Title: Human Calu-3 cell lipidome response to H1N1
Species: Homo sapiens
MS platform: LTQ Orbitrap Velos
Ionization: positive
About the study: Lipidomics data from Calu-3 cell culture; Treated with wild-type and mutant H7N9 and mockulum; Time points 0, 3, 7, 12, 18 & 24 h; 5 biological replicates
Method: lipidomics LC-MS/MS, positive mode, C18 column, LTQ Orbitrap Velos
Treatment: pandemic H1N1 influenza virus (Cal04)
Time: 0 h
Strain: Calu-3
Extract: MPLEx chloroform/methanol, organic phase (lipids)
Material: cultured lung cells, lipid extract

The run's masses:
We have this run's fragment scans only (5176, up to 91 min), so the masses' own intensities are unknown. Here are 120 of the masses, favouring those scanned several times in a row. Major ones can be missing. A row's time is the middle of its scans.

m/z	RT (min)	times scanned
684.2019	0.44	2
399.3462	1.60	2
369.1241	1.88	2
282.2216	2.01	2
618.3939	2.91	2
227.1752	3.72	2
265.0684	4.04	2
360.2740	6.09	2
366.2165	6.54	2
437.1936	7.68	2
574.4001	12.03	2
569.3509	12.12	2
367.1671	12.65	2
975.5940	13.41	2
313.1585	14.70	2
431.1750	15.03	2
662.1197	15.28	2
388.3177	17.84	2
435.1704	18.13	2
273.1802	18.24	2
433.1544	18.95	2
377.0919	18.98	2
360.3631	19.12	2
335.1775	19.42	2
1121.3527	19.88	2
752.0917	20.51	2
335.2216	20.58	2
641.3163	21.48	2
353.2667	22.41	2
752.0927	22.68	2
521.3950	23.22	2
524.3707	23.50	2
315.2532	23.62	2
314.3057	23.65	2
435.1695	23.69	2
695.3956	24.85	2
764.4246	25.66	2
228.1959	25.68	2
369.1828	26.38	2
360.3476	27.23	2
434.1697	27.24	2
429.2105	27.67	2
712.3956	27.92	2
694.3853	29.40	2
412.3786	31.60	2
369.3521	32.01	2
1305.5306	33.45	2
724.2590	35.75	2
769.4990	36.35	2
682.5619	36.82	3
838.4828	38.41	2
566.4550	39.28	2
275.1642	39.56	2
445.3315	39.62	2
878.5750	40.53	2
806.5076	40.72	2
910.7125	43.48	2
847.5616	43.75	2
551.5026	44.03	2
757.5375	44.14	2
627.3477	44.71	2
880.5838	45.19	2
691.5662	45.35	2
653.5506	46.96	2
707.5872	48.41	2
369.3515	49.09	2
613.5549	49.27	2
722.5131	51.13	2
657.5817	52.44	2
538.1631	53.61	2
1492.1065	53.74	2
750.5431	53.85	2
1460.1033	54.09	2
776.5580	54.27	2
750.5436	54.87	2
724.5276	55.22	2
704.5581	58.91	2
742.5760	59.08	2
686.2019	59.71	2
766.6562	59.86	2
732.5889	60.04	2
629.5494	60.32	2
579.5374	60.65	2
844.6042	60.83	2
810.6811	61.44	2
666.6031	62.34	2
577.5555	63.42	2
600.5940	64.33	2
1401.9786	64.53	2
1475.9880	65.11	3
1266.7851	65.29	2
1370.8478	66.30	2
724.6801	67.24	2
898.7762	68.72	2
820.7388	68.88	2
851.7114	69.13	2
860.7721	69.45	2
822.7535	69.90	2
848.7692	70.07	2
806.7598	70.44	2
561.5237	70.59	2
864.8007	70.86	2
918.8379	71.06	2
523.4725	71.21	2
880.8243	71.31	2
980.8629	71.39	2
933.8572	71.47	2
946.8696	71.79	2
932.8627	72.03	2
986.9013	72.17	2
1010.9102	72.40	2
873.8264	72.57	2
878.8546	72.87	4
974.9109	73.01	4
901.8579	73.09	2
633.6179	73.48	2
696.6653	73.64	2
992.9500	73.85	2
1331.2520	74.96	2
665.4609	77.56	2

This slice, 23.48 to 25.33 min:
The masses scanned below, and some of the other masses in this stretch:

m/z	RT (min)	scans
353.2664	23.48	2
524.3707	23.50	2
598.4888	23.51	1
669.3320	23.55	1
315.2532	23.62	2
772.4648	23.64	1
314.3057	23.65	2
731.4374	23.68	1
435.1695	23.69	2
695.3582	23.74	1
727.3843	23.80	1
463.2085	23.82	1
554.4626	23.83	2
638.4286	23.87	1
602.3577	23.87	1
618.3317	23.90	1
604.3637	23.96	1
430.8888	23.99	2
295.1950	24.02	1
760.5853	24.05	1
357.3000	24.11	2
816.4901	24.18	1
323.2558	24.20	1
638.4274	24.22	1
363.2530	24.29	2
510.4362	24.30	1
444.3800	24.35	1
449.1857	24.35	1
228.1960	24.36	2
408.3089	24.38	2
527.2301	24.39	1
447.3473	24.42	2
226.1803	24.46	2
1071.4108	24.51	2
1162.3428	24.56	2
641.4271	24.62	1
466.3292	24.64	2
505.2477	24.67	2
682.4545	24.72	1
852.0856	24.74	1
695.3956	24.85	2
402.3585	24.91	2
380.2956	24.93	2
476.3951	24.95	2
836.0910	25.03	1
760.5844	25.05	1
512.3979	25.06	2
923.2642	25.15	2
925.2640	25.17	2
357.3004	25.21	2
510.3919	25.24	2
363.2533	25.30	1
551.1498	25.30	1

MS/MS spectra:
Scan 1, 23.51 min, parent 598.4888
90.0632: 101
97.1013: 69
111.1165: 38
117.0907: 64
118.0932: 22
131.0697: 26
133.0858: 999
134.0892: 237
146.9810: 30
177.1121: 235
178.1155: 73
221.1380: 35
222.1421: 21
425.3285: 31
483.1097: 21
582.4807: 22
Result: Ion C31H68NO9+, likely [M+NH4]+ of C31H64O9; structure open. (p = 0.97).
Chance of each structure for C31H64O9 [M+NH4]+: CCCCCCCCCCCCCCCOCCOCCOCCOCCOCCOCCOCCOCCO (46%); CC(C)CCCC(C)CCCC(C)CCOCCOCCOCCOCCOCCOCCOCCOCCO (5%); none of these (49%)
Fragment ions: 97.1013 C7H13+; 117.0907 C6H13O2+

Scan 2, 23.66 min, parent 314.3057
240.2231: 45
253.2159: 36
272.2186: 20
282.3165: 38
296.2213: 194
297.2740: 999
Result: Best ion formula, uncertain: C19H40NO2+. Much of the strong signal is not assigned to this ion.

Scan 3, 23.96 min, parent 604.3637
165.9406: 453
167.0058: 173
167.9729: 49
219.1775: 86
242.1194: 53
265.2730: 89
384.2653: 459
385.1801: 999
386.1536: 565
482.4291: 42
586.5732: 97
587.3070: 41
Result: Best ion formula, uncertain: C34H49N3NaO5+. The selected precursor is its M+2 isotope peak.

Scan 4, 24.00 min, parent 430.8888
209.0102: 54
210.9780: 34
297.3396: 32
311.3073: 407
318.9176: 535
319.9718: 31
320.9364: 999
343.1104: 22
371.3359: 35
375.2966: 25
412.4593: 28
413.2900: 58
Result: Likely inorganic or metal-containing ion. This scan alone may not settle the call. (p = 0.78)

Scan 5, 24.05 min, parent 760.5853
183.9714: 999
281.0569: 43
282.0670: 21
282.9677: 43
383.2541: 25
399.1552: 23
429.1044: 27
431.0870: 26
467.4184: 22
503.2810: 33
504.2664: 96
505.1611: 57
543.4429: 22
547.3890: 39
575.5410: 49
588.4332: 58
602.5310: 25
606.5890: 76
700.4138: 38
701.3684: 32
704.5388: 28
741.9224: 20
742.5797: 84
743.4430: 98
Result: Best ion formula, uncertain: C42H83NO8P+. This scan alone may not settle the call. Much of the strong signal is not assigned to this ion.

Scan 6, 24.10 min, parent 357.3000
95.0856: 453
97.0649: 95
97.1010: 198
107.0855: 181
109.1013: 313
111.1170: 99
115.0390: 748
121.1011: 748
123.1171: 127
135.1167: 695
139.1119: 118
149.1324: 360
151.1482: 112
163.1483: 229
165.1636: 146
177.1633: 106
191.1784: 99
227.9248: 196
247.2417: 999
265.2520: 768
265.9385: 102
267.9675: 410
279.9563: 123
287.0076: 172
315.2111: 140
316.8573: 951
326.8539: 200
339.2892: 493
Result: Ion C21H41O4+, likely [M+H]+ of C21H40O4; structure open. (p = 0.99).
Fragment ions: 95.0856 C7H11+; 97.0649 C6H9O+; 97.1010 C7H13+; 107.0855 C8H11+; 109.1013 C8H13+; 111.1170 C8H15+; 115.0390 C5H7O3+; 121.1011 C9H13+; 123.1171 C9H15+; 135.1167 C10H15+; 139.1119 C9H15O+; 149.1324 C11H17+; 151.1482 C11H19+; 163.1483 C12H19+; 165.1636 C12H21+; 177.1633 C13H21+; 247.2417 C18H31+; 265.2520 C18H33O+ (loss of C3H8O3); 339.2892 C21H39O3+ (loss of H2O)

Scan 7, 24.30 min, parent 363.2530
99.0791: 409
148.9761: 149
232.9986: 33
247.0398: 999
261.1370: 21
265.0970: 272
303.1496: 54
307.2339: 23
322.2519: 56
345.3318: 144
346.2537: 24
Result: The ion is C22H35O4+. This scan alone may not settle the call. Much of the strong signal is not assigned to this ion.

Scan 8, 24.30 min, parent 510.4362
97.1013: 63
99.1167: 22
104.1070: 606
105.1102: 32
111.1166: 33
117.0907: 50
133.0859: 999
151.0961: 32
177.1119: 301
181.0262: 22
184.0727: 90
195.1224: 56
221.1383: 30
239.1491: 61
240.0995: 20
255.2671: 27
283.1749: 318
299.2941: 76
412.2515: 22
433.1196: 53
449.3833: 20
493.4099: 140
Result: The ion is C27H60NO7+. (p = 1.00).
Fragment ions: 97.1013 C7H13+; 117.0907 C6H13O2+; 195.1224 C8H19O5+; 239.1491 C10H23O6+; 283.1749 C12H27O7+; 493.4099 C27H57O7+ (loss of NH3)

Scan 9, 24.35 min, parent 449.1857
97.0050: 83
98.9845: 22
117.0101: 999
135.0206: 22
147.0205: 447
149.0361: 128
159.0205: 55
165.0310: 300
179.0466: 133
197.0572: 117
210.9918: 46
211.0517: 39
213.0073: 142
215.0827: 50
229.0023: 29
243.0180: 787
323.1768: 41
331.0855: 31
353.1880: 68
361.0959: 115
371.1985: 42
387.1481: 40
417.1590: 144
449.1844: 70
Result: Best ion formula, uncertain: C20H35O7P2+. (p = 0.58).
Fragment ions: 97.0050 CH6O3P+; 147.0205 C5H8O3P+; 149.0361 C5H10O3P+; 159.0205 C6H8O3P+; 165.0310 C5H10O4P+; 179.0466 C6H12O4P+; 210.9918 C5H9O5P2+; 213.0073 C5H11O5P2+; 215.0827 C10H16O3P+; 243.0180 C6H13O6P2+; 323.1768 C18H28O3P+; 353.1880 C19H30O4P+ (loss of CH5O3P); 361.0959 C15H23O6P2+ (loss of C5H12O); 417.1590 C19H31O6P2+ (loss of CH4O); 449.1844 C20H35O7P2+ (precursor)

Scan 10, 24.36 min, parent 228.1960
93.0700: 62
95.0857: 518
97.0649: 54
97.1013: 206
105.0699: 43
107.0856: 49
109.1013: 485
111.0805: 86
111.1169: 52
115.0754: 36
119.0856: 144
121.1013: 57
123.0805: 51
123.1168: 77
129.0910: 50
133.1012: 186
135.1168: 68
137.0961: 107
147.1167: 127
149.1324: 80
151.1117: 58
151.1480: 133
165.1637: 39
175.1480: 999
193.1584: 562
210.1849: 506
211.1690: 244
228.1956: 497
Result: The ion is C13H26NO2+. (p = 1.00).
Fragment ions: 93.0700 C7H9+; 95.0857 C7H11+; 97.0649 C6H9O+; 97.1013 C7H13+; 105.0699 C8H9+; 107.0856 C8H11+; 109.1013 C8H13+; 111.0805 C7H11O+; 111.1169 C8H15+; 119.0856 C9H11+; 121.1013 C9H13+; 123.0805 C8H11O+; 123.1168 C9H15+; 129.0910 C7H13O2+ (loss of C6H13N); 133.1012 C10H13+; 135.1168 C10H15+; 147.1167 C11H15+; 149.1324 C11H17+; 151.1117 C10H15O+; 151.1480 C11H19+ (loss of C2H7NO2); 175.1480 C13H19+ (loss of 2 H2O + NH3); 193.1584 C13H21O+ (loss of H2O + NH3); 210.1849 C13H24NO+ (loss of H2O); 211.1690 C13H23O2+ (loss of NH3); 228.1956 C13H26NO2+ (precursor)

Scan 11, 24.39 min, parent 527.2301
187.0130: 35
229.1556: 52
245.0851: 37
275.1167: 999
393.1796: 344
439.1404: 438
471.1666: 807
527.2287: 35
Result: Best ion formula, uncertain: C24H42NaO7P2+. This ion alone may not settle the call. (p = 0.69).
Fragment ions: 229.1556 C14H22NaO+; 439.1404 C19H30NaO6P2+ (loss of C5H12O); 471.1666 C20H34NaO7P2+ (loss of C4H8); 527.2287 C24H42NaO7P2+ (precursor)

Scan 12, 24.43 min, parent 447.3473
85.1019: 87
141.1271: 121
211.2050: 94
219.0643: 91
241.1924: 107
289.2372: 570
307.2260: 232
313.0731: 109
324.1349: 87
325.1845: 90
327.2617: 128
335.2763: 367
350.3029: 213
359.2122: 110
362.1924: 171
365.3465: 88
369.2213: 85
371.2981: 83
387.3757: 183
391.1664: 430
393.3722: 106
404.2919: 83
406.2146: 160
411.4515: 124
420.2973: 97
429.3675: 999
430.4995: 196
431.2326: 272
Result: Best ion formula, uncertain: C28H47O4+.

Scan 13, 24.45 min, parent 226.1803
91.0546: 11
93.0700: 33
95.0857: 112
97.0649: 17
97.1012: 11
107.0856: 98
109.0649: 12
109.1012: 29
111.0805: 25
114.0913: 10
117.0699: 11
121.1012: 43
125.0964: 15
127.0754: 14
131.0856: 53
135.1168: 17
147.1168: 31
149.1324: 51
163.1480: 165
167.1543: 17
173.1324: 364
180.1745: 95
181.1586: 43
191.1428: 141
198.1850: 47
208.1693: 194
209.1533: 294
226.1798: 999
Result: The ion is C13H24NO2+. (p = 1.00).
Fragment ions: 93.0700 C7H9+; 95.0857 C7H11+; 97.0649 C6H9O+; 107.0856 C8H11+; 109.1012 C8H13+; 111.0805 C7H11O+; 121.1012 C9H13+; 125.0964 C8H13O+; 131.0856 C10H11+; 135.1168 C10H15+ (loss of C3H9NO2); 147.1168 C11H15+; 149.1324 C11H17+ (loss of C2H7NO2); 163.1480 C12H19+ (loss of CH5NO2); 173.1324 C13H17+ (loss of 2 H2O + NH3); 180.1745 C12H22N+ (loss of CH2O2); 181.1586 C12H21O+ (loss of CH3NO); 191.1428 C13H19O+ (loss of H2O + NH3); 198.1850 C12H24NO+ (loss of CO); 208.1693 C13H22NO+ (loss of H2O); 209.1533 C13H21O2+ (loss of NH3); 226.1798 C13H24NO2+ (precursor)

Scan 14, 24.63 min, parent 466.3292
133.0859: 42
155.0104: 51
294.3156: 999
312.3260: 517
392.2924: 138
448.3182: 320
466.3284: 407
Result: Ion C23H49NO6P+, likely [M+H]+ of C23H48NO6P; structure open. (p = 0.98).
Fragment ions: 155.0104 C3H8O5P+; 294.3156 C20H40N+; 312.3260 C20H42NO+; 392.2924 C20H43NO4P+ (loss of C3H6O2); 448.3182 C23H47NO5P+ (loss of H2O); 466.3284 C23H49NO6P+ (precursor)

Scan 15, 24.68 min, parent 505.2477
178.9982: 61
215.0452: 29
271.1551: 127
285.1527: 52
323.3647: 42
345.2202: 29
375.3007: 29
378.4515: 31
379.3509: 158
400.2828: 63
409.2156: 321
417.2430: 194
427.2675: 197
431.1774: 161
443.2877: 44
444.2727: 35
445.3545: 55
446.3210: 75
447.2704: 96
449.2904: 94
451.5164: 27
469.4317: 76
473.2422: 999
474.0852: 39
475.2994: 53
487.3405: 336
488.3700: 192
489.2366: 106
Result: Best ion formula, uncertain: C24H43O7P2+. This scan alone may not settle the call.

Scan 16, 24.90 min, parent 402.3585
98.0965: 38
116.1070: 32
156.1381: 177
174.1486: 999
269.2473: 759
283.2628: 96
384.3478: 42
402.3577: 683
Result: Ion C23H48NO4+, likely [M+H]+ of C23H47NO4; structure open. (p = 0.98).
Fragment ions: 156.1381 C9H18NO+; 174.1486 C9H20NO2+; 269.2473 C17H33O2+; 283.2628 C18H35O2+; 384.3478 C23H46NO3+ (loss of H2O); 402.3577 C23H48NO4+ (precursor)

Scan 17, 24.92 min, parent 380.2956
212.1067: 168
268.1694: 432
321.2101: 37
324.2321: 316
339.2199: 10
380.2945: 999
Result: Ion C26H38NO+, likely [M+H]+ of C26H37NO; structure open. (p = 0.92).
Chance of each structure for C26H37NO [M+H]+: 2-phenyl-N-(2,4,6-tritert-butylphenyl)acetamide, CC(C)(C)c1cc(C(C)(C)C)c(NC(=O)Cc2ccccc2)c(C(C)(C)C)c1 (22%); Cc1ccc(C(=O)Nc2c(C(C)(C)C)cc(C(C)(C)C)cc2C(C)(C)C)cc1 (in silico) (4%); none of these (74%)
Fragment ions: 212.1067 C14H14NO+; 268.1694 C18H22NO+; 324.2321 C22H30NO+ (loss of C4H8); 380.2945 C26H38NO+ (precursor)

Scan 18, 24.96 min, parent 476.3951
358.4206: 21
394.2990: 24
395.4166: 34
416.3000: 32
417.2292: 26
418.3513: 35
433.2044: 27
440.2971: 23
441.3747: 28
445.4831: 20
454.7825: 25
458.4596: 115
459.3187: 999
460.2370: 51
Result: Best ion formula, uncertain: C26H54NO6+. This scan alone may not settle the call. Much of the strong signal is not assigned to this ion.

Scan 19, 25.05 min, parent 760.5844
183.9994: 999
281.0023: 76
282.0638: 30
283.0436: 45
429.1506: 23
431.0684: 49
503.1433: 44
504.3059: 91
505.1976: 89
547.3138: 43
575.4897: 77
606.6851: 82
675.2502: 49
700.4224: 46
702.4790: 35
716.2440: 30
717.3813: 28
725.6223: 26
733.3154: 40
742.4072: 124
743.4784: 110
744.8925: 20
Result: Best ion formula, uncertain: C42H83NO8P+.

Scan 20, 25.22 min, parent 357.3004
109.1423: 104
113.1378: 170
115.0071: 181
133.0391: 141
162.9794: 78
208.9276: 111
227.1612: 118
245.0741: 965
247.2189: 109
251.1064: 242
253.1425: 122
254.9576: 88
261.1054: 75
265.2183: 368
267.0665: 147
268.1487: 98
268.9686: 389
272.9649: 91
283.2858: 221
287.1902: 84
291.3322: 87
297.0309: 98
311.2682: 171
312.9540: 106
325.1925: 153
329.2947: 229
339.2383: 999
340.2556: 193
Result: The ion is C21H41O4+. This scan alone may not settle the call. Much of the strong signal is not assigned to this ion.

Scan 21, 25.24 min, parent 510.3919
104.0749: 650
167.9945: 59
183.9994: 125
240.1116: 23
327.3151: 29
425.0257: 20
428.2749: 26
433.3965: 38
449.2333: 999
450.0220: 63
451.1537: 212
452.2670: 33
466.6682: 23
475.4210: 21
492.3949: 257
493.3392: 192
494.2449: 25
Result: Best ion formula, uncertain: C26H57NO6P+.

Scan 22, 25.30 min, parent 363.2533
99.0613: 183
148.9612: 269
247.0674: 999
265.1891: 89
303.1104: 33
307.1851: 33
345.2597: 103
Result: The ion is C22H35O4+. This scan alone may not settle the call. Much of the strong signal is not assigned to this ion.

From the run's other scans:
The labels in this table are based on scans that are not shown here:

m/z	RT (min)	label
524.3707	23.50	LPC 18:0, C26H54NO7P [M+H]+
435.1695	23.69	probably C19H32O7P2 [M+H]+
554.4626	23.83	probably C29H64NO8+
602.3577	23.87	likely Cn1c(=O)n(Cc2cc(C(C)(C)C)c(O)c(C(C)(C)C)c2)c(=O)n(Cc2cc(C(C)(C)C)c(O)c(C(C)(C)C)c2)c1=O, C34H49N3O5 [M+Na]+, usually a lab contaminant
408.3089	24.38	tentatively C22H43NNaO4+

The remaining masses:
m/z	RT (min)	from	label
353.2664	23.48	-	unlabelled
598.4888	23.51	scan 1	probably C31H64O9 [M+NH4]+
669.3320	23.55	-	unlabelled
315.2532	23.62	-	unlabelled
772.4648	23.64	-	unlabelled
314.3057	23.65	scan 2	tentatively C19H40NO2+ (the spectrum may be mixed)
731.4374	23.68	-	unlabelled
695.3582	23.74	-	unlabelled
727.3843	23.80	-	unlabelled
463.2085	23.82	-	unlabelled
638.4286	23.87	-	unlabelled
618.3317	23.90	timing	probably [M+K]+ of the molecule that gives 602.3577 (C34H49N3O5), usually a lab contaminant
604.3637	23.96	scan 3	perhaps an isotope peak of C34H49N3NaO5+
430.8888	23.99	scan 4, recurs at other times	probably an inorganic or metal-containing ion (perhaps background, or a peak's tail)
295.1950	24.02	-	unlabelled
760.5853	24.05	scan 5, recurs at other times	tentatively C42H83NO8P+ (the spectrum may be mixed) (perhaps background, or a peak's tail)
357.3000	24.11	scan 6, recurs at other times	probably C21H40O4 [M+H]+ (perhaps background, or a peak's tail)
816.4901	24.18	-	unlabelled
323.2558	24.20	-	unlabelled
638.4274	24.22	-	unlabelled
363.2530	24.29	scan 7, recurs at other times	probably C22H35O4+ (the spectrum may be mixed) (perhaps background, or a peak's tail)
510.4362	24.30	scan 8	C27H60NO7+
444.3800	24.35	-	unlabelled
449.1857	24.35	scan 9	tentatively C20H35O7P2+
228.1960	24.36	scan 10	C13H26NO2+
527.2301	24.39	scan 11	tentatively C24H42NaO7P2+
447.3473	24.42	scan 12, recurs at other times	tentatively C28H47O4+ (perhaps background, or a peak's tail)
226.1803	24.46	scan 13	C13H24NO2+
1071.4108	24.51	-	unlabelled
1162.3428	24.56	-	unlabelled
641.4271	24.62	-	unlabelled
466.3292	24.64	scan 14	probably C23H48NO6P [M+H]+
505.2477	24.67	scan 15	tentatively C24H43O7P2+
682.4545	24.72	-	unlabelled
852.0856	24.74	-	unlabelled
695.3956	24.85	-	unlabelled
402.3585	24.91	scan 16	probably C23H47NO4 [M+H]+
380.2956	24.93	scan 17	probably C26H37NO [M+H]+
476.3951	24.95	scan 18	tentatively C26H54NO6+ (the spectrum may be mixed)
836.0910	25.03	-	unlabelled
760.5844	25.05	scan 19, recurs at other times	tentatively C42H83NO8P+ (perhaps background, or a peak's tail)
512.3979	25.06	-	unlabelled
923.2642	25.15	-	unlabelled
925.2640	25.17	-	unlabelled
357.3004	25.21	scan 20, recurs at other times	probably C21H41O4+ (the spectrum may be mixed) (perhaps background, or a peak's tail)
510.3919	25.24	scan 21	tentatively C26H57NO6P+
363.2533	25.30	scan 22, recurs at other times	probably C22H35O4+ (the spectrum may be mixed) (perhaps background, or a peak's tail)
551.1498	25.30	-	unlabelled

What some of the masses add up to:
- At 23.87 min, 2 masses probably come from one molecule, likely Cn1c(=O)n(Cc2cc(C(C)(C)C)c(O)c(C(C)(C)C)c2)c(=O)n(Cc2cc(C(C)(C)C)c(O)c(C(C)(C)C)c2)c1=O (C34H49N3O5), usually a lab contaminant: 602.3577 [M+Na]+ and 618.3317 [M+K]+.